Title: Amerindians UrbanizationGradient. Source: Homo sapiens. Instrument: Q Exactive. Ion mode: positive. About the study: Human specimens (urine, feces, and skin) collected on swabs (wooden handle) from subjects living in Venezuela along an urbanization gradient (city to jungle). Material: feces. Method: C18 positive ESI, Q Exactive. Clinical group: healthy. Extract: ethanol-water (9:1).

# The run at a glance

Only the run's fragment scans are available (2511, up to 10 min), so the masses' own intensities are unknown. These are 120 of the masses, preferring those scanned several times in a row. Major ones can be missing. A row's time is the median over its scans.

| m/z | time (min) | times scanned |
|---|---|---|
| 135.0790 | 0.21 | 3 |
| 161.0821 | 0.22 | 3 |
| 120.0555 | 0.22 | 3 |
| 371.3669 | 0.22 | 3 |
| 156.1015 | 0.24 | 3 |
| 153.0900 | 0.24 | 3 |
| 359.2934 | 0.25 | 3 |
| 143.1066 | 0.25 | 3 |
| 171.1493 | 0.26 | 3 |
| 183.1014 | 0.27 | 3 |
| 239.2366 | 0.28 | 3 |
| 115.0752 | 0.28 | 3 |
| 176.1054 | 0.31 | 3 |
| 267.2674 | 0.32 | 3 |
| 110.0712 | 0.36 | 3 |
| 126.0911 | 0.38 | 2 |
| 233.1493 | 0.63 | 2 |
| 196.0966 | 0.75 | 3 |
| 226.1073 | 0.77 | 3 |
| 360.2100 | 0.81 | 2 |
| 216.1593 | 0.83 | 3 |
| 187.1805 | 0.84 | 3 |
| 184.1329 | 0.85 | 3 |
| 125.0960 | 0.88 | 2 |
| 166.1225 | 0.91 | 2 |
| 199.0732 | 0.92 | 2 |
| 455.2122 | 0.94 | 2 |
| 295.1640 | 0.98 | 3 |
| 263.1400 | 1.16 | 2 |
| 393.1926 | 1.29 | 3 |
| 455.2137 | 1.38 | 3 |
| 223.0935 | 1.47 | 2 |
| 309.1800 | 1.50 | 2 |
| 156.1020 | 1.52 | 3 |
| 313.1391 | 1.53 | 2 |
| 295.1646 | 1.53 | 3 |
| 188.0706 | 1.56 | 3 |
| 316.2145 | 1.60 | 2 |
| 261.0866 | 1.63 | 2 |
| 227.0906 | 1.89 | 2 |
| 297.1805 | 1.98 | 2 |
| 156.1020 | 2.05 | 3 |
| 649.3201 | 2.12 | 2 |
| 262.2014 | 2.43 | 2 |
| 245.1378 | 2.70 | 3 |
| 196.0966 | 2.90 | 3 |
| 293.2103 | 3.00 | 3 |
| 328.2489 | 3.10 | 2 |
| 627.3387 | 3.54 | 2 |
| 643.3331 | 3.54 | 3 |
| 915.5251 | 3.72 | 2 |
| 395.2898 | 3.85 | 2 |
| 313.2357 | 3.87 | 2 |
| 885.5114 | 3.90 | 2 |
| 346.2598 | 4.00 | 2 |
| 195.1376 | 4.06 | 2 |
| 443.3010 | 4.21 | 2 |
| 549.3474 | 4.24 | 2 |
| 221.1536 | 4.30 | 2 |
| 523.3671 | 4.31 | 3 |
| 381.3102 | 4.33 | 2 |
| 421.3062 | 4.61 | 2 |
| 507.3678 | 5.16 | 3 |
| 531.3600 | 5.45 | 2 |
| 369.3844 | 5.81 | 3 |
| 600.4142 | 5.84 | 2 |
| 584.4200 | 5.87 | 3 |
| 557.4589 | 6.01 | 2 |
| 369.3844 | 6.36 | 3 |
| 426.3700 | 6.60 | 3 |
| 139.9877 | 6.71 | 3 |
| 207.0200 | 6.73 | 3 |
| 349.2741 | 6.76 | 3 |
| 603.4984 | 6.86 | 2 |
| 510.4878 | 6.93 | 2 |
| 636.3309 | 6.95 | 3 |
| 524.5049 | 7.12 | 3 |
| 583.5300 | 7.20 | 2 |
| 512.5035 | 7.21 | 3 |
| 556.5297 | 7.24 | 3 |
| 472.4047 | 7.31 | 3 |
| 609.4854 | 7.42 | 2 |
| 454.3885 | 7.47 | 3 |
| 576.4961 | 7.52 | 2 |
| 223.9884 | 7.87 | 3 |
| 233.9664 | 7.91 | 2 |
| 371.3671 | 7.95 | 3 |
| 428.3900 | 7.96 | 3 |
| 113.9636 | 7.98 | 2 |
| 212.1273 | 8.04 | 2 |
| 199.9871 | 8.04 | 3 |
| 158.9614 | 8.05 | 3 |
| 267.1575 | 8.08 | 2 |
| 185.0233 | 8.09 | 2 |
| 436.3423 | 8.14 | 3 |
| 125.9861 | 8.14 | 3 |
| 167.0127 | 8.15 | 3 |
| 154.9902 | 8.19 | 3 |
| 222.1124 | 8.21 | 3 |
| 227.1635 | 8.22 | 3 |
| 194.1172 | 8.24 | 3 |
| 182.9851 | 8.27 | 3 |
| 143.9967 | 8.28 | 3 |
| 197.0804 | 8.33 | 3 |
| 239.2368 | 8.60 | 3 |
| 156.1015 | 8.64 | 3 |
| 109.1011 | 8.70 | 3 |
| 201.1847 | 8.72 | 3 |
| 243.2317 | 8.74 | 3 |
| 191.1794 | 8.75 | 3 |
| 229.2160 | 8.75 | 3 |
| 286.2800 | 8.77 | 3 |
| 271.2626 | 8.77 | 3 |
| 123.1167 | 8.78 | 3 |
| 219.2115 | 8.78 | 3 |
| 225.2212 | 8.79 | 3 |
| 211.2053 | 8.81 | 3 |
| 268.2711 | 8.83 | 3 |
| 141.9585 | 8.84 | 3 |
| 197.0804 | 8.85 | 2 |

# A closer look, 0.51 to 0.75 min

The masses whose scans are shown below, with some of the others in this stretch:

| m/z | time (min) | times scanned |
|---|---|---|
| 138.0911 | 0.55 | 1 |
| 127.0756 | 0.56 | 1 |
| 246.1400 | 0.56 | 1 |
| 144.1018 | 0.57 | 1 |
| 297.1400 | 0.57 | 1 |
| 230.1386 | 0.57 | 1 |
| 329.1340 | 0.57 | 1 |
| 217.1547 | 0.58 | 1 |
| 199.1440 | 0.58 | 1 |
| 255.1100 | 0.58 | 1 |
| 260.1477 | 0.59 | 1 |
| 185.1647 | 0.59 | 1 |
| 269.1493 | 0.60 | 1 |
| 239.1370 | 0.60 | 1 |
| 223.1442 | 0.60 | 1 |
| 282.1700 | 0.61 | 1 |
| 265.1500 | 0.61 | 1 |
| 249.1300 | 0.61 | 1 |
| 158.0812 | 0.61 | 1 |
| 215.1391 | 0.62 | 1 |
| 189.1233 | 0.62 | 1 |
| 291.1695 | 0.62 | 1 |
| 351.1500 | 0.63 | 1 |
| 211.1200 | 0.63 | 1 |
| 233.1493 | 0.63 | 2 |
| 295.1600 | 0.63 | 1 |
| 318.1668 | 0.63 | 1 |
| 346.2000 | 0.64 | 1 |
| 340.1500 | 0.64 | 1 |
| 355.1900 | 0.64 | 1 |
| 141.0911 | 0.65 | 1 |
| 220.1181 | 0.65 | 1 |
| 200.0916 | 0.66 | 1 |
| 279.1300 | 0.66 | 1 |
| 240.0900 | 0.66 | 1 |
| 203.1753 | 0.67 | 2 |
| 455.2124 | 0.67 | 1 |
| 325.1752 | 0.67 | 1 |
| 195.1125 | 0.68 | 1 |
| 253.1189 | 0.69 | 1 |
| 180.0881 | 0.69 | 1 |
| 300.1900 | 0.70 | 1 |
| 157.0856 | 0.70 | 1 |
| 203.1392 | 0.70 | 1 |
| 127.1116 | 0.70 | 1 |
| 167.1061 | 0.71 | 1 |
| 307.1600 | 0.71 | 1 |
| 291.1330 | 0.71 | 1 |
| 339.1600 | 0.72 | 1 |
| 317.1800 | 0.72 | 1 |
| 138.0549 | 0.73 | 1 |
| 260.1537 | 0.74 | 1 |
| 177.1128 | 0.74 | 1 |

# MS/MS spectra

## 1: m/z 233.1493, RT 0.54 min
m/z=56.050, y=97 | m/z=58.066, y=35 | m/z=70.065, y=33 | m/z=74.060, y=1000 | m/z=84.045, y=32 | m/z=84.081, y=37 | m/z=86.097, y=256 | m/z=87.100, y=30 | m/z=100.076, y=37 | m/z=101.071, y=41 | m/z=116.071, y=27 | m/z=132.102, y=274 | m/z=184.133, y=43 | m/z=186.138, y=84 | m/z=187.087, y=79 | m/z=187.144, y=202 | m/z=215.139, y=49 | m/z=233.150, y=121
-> Fragments: 132.102 C6H14NO2+, 74.060 C3H8NO+. Ion C10H21N2O4+, likely [M+H]+ of C10H20N2O4; structure open. Class: Carboxylic acids and derivatives.

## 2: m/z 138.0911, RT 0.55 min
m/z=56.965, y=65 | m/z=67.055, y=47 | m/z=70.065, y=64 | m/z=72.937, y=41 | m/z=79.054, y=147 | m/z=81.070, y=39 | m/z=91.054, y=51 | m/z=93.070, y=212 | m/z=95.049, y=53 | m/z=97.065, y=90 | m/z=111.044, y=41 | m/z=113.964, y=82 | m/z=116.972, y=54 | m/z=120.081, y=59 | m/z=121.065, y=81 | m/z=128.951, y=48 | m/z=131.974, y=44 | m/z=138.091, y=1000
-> Assigned ions: 121.065 C8H9O+, 97.065 C6H9O+, 93.070 C7H9+, 79.054 C6H7+. Composition C8H12NO+; not identified further.

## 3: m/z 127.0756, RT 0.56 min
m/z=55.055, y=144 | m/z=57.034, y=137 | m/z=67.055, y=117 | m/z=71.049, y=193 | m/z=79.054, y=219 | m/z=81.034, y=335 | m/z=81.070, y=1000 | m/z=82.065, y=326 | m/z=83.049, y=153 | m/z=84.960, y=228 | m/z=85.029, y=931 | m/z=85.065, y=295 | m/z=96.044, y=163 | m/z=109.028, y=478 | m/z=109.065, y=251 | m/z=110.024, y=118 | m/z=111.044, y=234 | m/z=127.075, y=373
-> Assigned ions: 85.029 C4H5O2+, 81.070 C6H9+, 81.034 C5H5O+. Ion C7H11O2+, likely [M+H]+ of C7H10O2; structure open.

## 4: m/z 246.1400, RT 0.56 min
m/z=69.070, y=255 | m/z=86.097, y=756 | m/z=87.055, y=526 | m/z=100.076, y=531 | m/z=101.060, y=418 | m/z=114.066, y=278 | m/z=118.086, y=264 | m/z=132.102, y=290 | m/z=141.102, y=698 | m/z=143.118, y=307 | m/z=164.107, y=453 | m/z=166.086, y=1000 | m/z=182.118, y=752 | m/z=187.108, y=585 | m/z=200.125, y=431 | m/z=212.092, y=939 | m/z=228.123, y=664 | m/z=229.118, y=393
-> Fragments with one fitting formula: 87.055 C3H7N2O+.

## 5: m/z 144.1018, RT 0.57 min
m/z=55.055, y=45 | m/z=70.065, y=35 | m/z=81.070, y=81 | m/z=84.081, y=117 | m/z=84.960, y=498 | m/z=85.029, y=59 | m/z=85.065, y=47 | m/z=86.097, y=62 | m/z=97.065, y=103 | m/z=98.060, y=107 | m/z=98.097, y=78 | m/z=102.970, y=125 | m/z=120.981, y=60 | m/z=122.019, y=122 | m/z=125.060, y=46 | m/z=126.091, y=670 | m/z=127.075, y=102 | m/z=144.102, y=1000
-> Elutes with scan 3, and the two masses fit one molecule, C7H10O2, as [M+H]+ there and [M+NH4]+ here. That would make the ion C7H14NO2+.

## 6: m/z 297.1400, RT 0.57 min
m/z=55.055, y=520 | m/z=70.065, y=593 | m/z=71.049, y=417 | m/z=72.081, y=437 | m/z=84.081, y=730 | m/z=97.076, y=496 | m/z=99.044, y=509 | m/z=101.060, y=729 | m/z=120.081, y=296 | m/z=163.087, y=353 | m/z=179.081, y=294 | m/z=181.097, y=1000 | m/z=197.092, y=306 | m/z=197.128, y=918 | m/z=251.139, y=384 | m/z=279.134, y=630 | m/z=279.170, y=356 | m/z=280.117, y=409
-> Ranked ion formulas (unconfirmed): C13H21N4O2S+, score 0.12. Fragments with one fitting formula: 97.076 C5H9N2+, 84.081 C5H10N+, 72.081 C4H10N+, 70.065 C4H8N+, 55.055 C4H7+. Often a marker: 84.081 (lysine or pipecolate immonium), 70.065 (proline immonium); isomers are possible.

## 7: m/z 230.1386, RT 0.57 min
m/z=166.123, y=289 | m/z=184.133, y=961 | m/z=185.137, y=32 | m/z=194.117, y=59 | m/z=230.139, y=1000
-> Peaks explained: 194.117 C11H16NO2+, 184.133 C10H18NO2+, 166.123 C10H16NO+. Ion C11H20NO4+, likely [M+H]+ of C11H19NO4; structure open. Class: Carboxylic acids and derivatives.
Chance of each structure for C11H19NO4 [M+H]+: 1-(5-carboxypentyl)pyrrolidine-2-carboxylic acid, O=C(O)CCCCCN1CCCC1C(=O)O (24%) | CC(C)CC(C(=O)O)N1CCCC1C(=O)O (13%) | O=C(O)CCCC(NC1CCCC1)C(=O)O (5%) | C=CCCCNC(CCCC(=O)O)C(=O)O (in silico) (3%) | something else (55%)

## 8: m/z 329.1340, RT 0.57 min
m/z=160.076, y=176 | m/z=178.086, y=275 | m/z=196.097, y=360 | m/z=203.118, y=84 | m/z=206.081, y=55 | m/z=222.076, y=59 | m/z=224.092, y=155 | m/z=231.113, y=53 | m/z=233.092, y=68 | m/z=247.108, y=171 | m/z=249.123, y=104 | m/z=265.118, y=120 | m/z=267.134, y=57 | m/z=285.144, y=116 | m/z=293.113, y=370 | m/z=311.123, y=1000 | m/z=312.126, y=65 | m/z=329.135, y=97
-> Peaks explained: 311.123 C14H19N2O6+, 293.113 C14H17N2O5+, 196.097 C10H14NO3+, 178.086 C10H12NO2+. Ion C14H21N2O7+, likely [M+H]+ of C14H20N2O7; structure open.

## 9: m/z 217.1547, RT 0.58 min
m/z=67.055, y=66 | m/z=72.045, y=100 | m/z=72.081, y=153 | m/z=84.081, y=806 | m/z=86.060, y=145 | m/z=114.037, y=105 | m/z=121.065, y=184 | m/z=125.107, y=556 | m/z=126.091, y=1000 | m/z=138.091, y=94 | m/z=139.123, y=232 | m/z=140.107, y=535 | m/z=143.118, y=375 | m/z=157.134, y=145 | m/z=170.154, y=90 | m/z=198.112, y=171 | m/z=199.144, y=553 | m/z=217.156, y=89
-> Fragments: 126.091 C7H12NO+, 84.081 C5H10N+. Ion C10H21N2O3+, likely [M+H]+ of C10H20N2O3; structure open. Class: Carboxylic acids and derivatives.

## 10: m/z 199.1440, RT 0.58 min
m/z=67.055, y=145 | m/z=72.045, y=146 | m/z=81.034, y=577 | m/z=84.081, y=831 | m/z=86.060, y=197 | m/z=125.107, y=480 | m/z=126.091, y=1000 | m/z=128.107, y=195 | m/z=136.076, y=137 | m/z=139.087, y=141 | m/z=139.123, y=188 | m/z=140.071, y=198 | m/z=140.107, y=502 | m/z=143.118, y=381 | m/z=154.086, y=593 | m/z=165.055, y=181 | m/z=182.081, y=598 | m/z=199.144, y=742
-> Elutes with scan 9, and together they fit one molecule, C10H20N2O3, as [M+H]+ there and [M+H-H2O]+ here. So this ion is probably C10H19N2O2+.
Chance of each structure for C10H18N2O2 [M+H]+: N-(1-propanoylpiperidin-3-yl)acetamide, CCC(=O)N1CCCC(NC(C)=O)C1 (6%) | N-(1-acetylpiperidin-3-yl)propanamide, CCC(=O)NC1CCCN(C(C)=O)C1 (5%) | something else (89%)

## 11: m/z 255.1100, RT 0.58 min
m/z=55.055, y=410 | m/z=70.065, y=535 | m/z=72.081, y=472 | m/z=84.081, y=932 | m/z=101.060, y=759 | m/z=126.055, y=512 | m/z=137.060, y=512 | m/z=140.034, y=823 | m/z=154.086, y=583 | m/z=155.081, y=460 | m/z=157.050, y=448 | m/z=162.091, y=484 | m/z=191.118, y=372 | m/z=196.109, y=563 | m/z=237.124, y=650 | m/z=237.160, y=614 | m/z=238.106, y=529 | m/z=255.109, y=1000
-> Comes out with scan 9, and the two masses fit one molecule, C10H20N2O3, as [M+H]+ there and [M+K]+ here. That would make the ion C10H20KN2O3+.

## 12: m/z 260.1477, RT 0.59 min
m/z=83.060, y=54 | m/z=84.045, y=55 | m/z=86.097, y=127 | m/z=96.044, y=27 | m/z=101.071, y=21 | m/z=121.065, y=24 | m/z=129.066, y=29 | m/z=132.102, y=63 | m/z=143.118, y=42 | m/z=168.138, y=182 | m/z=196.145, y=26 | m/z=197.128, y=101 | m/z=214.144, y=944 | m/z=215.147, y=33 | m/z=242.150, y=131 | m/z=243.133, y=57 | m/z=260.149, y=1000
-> Assigned ions: 214.144 C11H20NO3+, 168.138 C10H18NO+, 132.102 C6H14NO2+, 86.097 C5H12N+, 84.045 C4H6NO+. Tentative composition C12H22NO5+. Class: Carboxylic acids and derivatives.

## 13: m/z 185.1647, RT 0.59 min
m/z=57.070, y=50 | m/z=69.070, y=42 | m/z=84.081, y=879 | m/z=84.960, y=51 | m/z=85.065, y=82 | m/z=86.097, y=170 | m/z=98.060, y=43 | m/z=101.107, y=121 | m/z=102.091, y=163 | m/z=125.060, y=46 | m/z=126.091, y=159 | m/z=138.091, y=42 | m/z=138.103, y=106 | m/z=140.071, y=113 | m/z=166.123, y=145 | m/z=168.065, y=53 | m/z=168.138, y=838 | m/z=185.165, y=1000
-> Fragment formulas: 168.138 C10H18NO+, 126.091 C7H12NO+, 102.091 C5H12NO+, 101.107 C5H13N2+, 86.097 C5H12N+, 84.081 C5H10N+. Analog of C5:0 Cadaverine (CCCCC(=O)NCCCCCN); mass difference -2.0157, -H2. That gives C10H20N2O ([M+H]+). The formula is firmer than the structure.

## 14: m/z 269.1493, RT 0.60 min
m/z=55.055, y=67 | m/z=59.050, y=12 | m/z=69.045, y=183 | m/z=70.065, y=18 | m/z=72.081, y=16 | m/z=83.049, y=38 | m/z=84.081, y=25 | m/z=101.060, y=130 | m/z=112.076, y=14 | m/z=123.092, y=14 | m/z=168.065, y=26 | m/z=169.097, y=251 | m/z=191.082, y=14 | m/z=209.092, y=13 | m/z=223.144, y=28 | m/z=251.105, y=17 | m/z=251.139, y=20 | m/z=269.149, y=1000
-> Tentative composition C13H21N2O4+. A better scan would help confirm this.

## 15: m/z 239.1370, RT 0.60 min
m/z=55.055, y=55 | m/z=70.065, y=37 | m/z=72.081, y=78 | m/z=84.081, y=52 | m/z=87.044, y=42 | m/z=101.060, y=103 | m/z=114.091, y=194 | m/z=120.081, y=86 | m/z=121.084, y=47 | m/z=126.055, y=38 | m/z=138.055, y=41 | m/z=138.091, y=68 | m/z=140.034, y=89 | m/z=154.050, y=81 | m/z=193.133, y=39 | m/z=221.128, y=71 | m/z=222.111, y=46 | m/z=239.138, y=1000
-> Elutes with scan 9, and together they fit one molecule, C10H20N2O3, as [M+H]+ there and [M+Na]+ here. The ion is then C10H20N2NaO3+.

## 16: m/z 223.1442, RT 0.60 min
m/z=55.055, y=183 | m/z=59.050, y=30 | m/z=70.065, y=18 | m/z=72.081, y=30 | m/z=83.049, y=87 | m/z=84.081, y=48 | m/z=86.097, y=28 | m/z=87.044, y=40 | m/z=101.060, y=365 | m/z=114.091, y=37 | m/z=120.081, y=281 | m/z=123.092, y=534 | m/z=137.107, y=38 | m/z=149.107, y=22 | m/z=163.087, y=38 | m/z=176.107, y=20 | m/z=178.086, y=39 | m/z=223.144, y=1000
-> Tentative composition C12H19N2O2+.

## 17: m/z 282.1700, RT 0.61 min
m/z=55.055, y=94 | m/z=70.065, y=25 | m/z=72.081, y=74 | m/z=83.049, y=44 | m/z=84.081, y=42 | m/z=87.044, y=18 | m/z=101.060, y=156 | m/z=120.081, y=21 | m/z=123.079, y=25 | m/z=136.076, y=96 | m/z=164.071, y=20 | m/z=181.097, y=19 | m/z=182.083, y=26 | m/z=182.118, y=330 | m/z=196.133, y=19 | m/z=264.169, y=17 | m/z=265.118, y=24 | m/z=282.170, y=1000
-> Assigned ions: 182.118 C10H16NO2+, 136.076 C8H10NO+, 101.060 C5H9O2+. Tentative composition C15H24NO4+.

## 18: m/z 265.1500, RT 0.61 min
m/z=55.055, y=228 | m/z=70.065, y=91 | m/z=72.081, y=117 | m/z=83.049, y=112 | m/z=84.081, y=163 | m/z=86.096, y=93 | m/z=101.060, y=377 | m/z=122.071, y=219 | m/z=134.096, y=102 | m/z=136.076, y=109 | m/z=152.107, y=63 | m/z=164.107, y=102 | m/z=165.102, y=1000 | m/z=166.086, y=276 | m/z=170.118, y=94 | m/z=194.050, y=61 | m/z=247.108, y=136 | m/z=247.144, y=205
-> Fragments with one fitting formula: 134.096 C9H12N+, 86.096 C5H12N+, 84.081 C5H10N+, 72.081 C4H10N+, 55.055 C4H7+. Often a marker: 84.081 (lysine or pipecolate immonium); isomers are possible.

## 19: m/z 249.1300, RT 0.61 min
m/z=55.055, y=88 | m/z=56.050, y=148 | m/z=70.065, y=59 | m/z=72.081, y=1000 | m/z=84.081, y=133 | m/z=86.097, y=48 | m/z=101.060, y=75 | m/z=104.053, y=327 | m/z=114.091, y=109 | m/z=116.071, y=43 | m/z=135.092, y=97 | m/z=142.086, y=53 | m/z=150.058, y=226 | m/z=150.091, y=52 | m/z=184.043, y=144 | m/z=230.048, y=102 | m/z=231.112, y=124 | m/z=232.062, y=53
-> Fragments with one fitting formula: 55.055 C4H7+.

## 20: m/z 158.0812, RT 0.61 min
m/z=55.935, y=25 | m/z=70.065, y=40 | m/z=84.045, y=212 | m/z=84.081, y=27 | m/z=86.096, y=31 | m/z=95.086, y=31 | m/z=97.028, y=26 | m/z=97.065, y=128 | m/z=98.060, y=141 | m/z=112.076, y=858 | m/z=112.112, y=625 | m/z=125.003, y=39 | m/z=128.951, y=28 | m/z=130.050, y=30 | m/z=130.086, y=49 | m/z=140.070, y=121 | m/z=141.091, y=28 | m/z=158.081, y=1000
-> Assigned ions: 112.076 C6H10NO+, 98.060 C5H8NO+, 84.045 C4H6NO+. Composition C7H12NO3+; not identified further. Class: Carboxylic acids and derivatives.
Chance of each structure: 2-(ethylamino)pentanedioic acid, CCNC(CCC(=O)O)C(=O)O as [M+H-H2O]+ (10%) | 1-ethyl-5-oxopyrrolidine-2-carboxylic acid, CCN1C(=O)CCC1C(=O)O as [M+H]+ (6%) | something else (84%)

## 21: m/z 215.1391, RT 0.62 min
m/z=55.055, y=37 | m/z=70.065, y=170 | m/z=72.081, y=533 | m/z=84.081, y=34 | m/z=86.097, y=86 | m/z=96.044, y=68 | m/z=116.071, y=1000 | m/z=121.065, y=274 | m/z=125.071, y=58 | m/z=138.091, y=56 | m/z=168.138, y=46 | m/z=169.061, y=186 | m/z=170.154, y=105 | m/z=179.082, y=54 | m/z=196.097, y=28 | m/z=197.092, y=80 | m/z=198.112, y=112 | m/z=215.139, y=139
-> Marker ions: 72.081 valine immonium. Formula C10H18N2O3, ion [M+H]+. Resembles Valylproline (CC(C)C(N)C(=O)N1CCCC1C(=O)O) but not peak for peak; possibly an isomer. Class: Carboxylic acids and derivatives.

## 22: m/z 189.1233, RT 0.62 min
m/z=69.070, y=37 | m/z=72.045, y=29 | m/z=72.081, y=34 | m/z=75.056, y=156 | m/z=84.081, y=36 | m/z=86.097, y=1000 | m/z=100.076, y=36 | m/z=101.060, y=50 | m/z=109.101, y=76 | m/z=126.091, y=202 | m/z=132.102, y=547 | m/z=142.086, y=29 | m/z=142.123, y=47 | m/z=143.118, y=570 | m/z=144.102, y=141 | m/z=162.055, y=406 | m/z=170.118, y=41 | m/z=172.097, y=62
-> Fragments: 143.118 C7H15N2O+, 132.102 C6H14NO2+, 126.091 C7H12NO+, 86.097 C5H12N+. Ion C8H17N2O3+, likely [M+H]+ of C8H16N2O3; structure open. Class: Carboxylic acids and derivatives.

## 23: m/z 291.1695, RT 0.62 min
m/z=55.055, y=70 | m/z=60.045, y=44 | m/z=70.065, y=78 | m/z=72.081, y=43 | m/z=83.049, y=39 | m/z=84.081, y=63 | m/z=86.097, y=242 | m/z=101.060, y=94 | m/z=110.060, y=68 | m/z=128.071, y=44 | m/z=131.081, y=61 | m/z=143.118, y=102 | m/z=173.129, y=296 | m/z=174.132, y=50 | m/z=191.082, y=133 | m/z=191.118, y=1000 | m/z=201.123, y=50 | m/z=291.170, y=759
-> Fragments: 191.118 C11H15N2O+, 173.129 C8H17N2O2+. Composition C16H23N2O3+; not identified further.

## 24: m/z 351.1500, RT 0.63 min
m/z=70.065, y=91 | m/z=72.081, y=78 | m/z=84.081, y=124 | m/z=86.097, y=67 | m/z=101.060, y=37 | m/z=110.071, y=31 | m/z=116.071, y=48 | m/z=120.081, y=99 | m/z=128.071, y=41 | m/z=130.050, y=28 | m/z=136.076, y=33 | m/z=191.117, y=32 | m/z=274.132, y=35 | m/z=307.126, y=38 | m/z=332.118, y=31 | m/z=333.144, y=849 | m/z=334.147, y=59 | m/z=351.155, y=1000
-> Fragments with one fitting formula: 120.081 C8H10N+, 86.097 C5H12N+, 84.081 C5H10N+, 72.081 C4H10N+, 70.065 C4H8N+.

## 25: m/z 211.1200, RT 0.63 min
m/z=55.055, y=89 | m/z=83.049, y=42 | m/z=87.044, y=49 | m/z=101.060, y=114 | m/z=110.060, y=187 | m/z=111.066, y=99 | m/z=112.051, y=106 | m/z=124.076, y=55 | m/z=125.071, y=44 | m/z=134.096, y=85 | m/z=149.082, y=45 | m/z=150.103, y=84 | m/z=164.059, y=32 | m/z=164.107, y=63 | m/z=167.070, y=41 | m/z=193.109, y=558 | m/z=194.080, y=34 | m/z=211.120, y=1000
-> Assigned product ions: 193.109 C9H13N4O+, 112.051 C4H6N3O+, 111.066 C4H7N4+, 110.060 C6H8NO+, 101.060 C5H9O2+, 55.055 C4H7+. Ion C9H15N4O2+, likely [M+H]+ of C9H14N4O2; structure open.

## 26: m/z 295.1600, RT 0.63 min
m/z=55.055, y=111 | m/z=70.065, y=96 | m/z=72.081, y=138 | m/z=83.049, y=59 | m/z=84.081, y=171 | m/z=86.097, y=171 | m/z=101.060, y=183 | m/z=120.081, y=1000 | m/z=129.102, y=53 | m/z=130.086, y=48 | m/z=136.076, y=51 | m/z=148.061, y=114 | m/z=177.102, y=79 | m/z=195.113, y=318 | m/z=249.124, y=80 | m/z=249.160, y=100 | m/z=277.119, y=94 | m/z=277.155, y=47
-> Fragments with one fitting formula: 120.081 C8H10N+, 86.097 C5H12N+, 84.081 C5H10N+, 72.081 C4H10N+, 55.055 C4H7+. Often a marker: 120.081 (phenylalanine immonium), 86.097 (leucine or isoleucine immonium), 84.081 (lysine or pipecolate immonium); isomers are possible.

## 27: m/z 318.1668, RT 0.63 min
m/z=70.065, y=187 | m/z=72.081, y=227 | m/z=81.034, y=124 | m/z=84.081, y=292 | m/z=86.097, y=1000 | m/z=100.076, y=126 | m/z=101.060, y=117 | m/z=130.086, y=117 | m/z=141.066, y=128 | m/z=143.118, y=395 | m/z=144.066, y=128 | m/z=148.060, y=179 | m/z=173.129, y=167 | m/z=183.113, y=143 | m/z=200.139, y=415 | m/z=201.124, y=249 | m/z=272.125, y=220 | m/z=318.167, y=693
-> Assigned product ions: 200.139 C9H18N3O2+, 86.097 C5H12N+. Ion C13H24N3O6+, likely [M+H]+ of C13H23N3O6; structure open.

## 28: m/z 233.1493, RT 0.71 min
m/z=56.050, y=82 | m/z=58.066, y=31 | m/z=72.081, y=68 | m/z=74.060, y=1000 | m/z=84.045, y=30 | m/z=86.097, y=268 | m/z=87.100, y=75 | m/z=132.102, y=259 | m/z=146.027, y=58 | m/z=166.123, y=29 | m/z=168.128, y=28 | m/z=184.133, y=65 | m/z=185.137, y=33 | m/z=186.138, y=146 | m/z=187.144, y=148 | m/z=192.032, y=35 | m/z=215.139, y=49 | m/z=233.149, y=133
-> Fragments: 86.097 C5H12N+, 74.060 C3H8NO+. Ion C10H21N2O4+, likely [M+H]+ of C10H20N2O4; structure open. Class: Carboxylic acids and derivatives.

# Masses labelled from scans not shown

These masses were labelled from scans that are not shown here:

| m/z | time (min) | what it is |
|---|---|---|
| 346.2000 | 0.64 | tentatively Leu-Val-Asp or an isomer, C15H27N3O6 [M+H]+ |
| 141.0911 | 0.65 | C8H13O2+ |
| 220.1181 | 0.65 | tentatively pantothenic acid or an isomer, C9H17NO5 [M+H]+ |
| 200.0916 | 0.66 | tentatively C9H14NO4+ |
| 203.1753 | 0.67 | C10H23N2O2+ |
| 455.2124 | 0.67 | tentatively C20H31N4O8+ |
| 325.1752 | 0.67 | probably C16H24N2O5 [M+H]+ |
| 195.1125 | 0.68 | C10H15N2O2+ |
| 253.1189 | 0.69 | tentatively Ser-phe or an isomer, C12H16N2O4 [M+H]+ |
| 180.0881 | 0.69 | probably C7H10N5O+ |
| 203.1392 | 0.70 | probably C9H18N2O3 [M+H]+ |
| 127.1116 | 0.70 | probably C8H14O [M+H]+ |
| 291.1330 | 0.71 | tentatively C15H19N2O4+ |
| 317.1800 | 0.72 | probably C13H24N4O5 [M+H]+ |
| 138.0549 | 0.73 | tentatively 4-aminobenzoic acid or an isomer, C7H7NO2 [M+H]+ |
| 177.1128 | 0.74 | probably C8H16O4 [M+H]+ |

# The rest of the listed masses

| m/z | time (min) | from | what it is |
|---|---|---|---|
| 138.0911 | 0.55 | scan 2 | C8H12NO+ |
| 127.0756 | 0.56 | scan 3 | probably C7H10O2 [M+H]+ |
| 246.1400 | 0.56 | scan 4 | no label |
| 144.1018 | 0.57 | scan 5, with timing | probably [M+NH4]+ of the molecule that gives 127.0756 (C7H10O2) |
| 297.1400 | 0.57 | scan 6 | no label |
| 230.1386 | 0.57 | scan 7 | probably C11H19NO4 [M+H]+ |
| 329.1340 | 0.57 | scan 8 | probably C14H20N2O7 [M+H]+ |
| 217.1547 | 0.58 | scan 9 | probably C10H20N2O3 [M+H]+ |
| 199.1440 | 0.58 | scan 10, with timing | probably [M+H-H2O]+ of the molecule that gives 217.1547 (C10H20N2O3) |
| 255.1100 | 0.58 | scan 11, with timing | probably [M+K]+ of the molecule that gives 217.1547 (C10H20N2O3) |
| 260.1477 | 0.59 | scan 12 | tentatively C12H22NO5+ |
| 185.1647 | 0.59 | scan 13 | probably C10H20N2O [M+H]+ |
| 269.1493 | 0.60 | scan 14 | tentatively C13H21N2O4+ |
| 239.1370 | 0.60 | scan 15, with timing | probably [M+Na]+ of the molecule that gives 217.1547 (C10H20N2O3) |
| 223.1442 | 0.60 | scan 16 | tentatively C12H19N2O2+ |
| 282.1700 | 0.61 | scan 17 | tentatively C15H24NO4+ |
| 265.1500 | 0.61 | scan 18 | no label |
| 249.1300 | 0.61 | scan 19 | no label |
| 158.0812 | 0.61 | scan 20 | C7H12NO3+ |
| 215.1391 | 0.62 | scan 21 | tentatively Valylproline or an isomer, C10H18N2O3 [M+H]+ |
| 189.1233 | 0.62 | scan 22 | probably C8H16N2O3 [M+H]+ |
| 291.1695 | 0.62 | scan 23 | C16H23N2O3+ |
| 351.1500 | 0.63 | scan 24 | no label |
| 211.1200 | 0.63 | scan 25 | probably C9H14N4O2 [M+H]+ |
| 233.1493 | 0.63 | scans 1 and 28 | probably C10H20N2O4 [M+H]+ |
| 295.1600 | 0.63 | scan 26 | no label |
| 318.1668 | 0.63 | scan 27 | probably C13H23N3O6 [M+H]+ |
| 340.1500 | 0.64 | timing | probably [M+Na]+ of the molecule that gives 318.1668 (C13H23N3O6) |
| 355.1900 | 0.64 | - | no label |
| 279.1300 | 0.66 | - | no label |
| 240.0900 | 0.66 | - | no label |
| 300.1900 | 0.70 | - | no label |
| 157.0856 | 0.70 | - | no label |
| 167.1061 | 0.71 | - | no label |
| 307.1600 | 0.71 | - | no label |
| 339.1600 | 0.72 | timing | probably [M+Na]+ of the molecule that gives 317.1800 (C13H24N4O5) |
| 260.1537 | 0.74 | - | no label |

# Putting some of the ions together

- At 0.56 min, 2 masses probably come from one molecule, C7H10O2: 127.0756 [M+H]+ and 144.1018 [M+NH4]+.
- At 0.58 min, 4 masses probably come from one molecule, C10H20N2O3: 217.1547 [M+H]+, 239.1370 [M+Na]+, 255.1100 [M+K]+ and 199.1440 [M+H-H2O]+.
- At 0.63 min, 2 masses probably come from one molecule, C13H23N3O6: 318.1668 [M+H]+ and 340.1500 [M+Na]+.
- At 0.72 min, 2 masses probably come from one molecule, C13H24N4O5: 317.1800 [M+H]+ and 339.1600 [M+Na]+.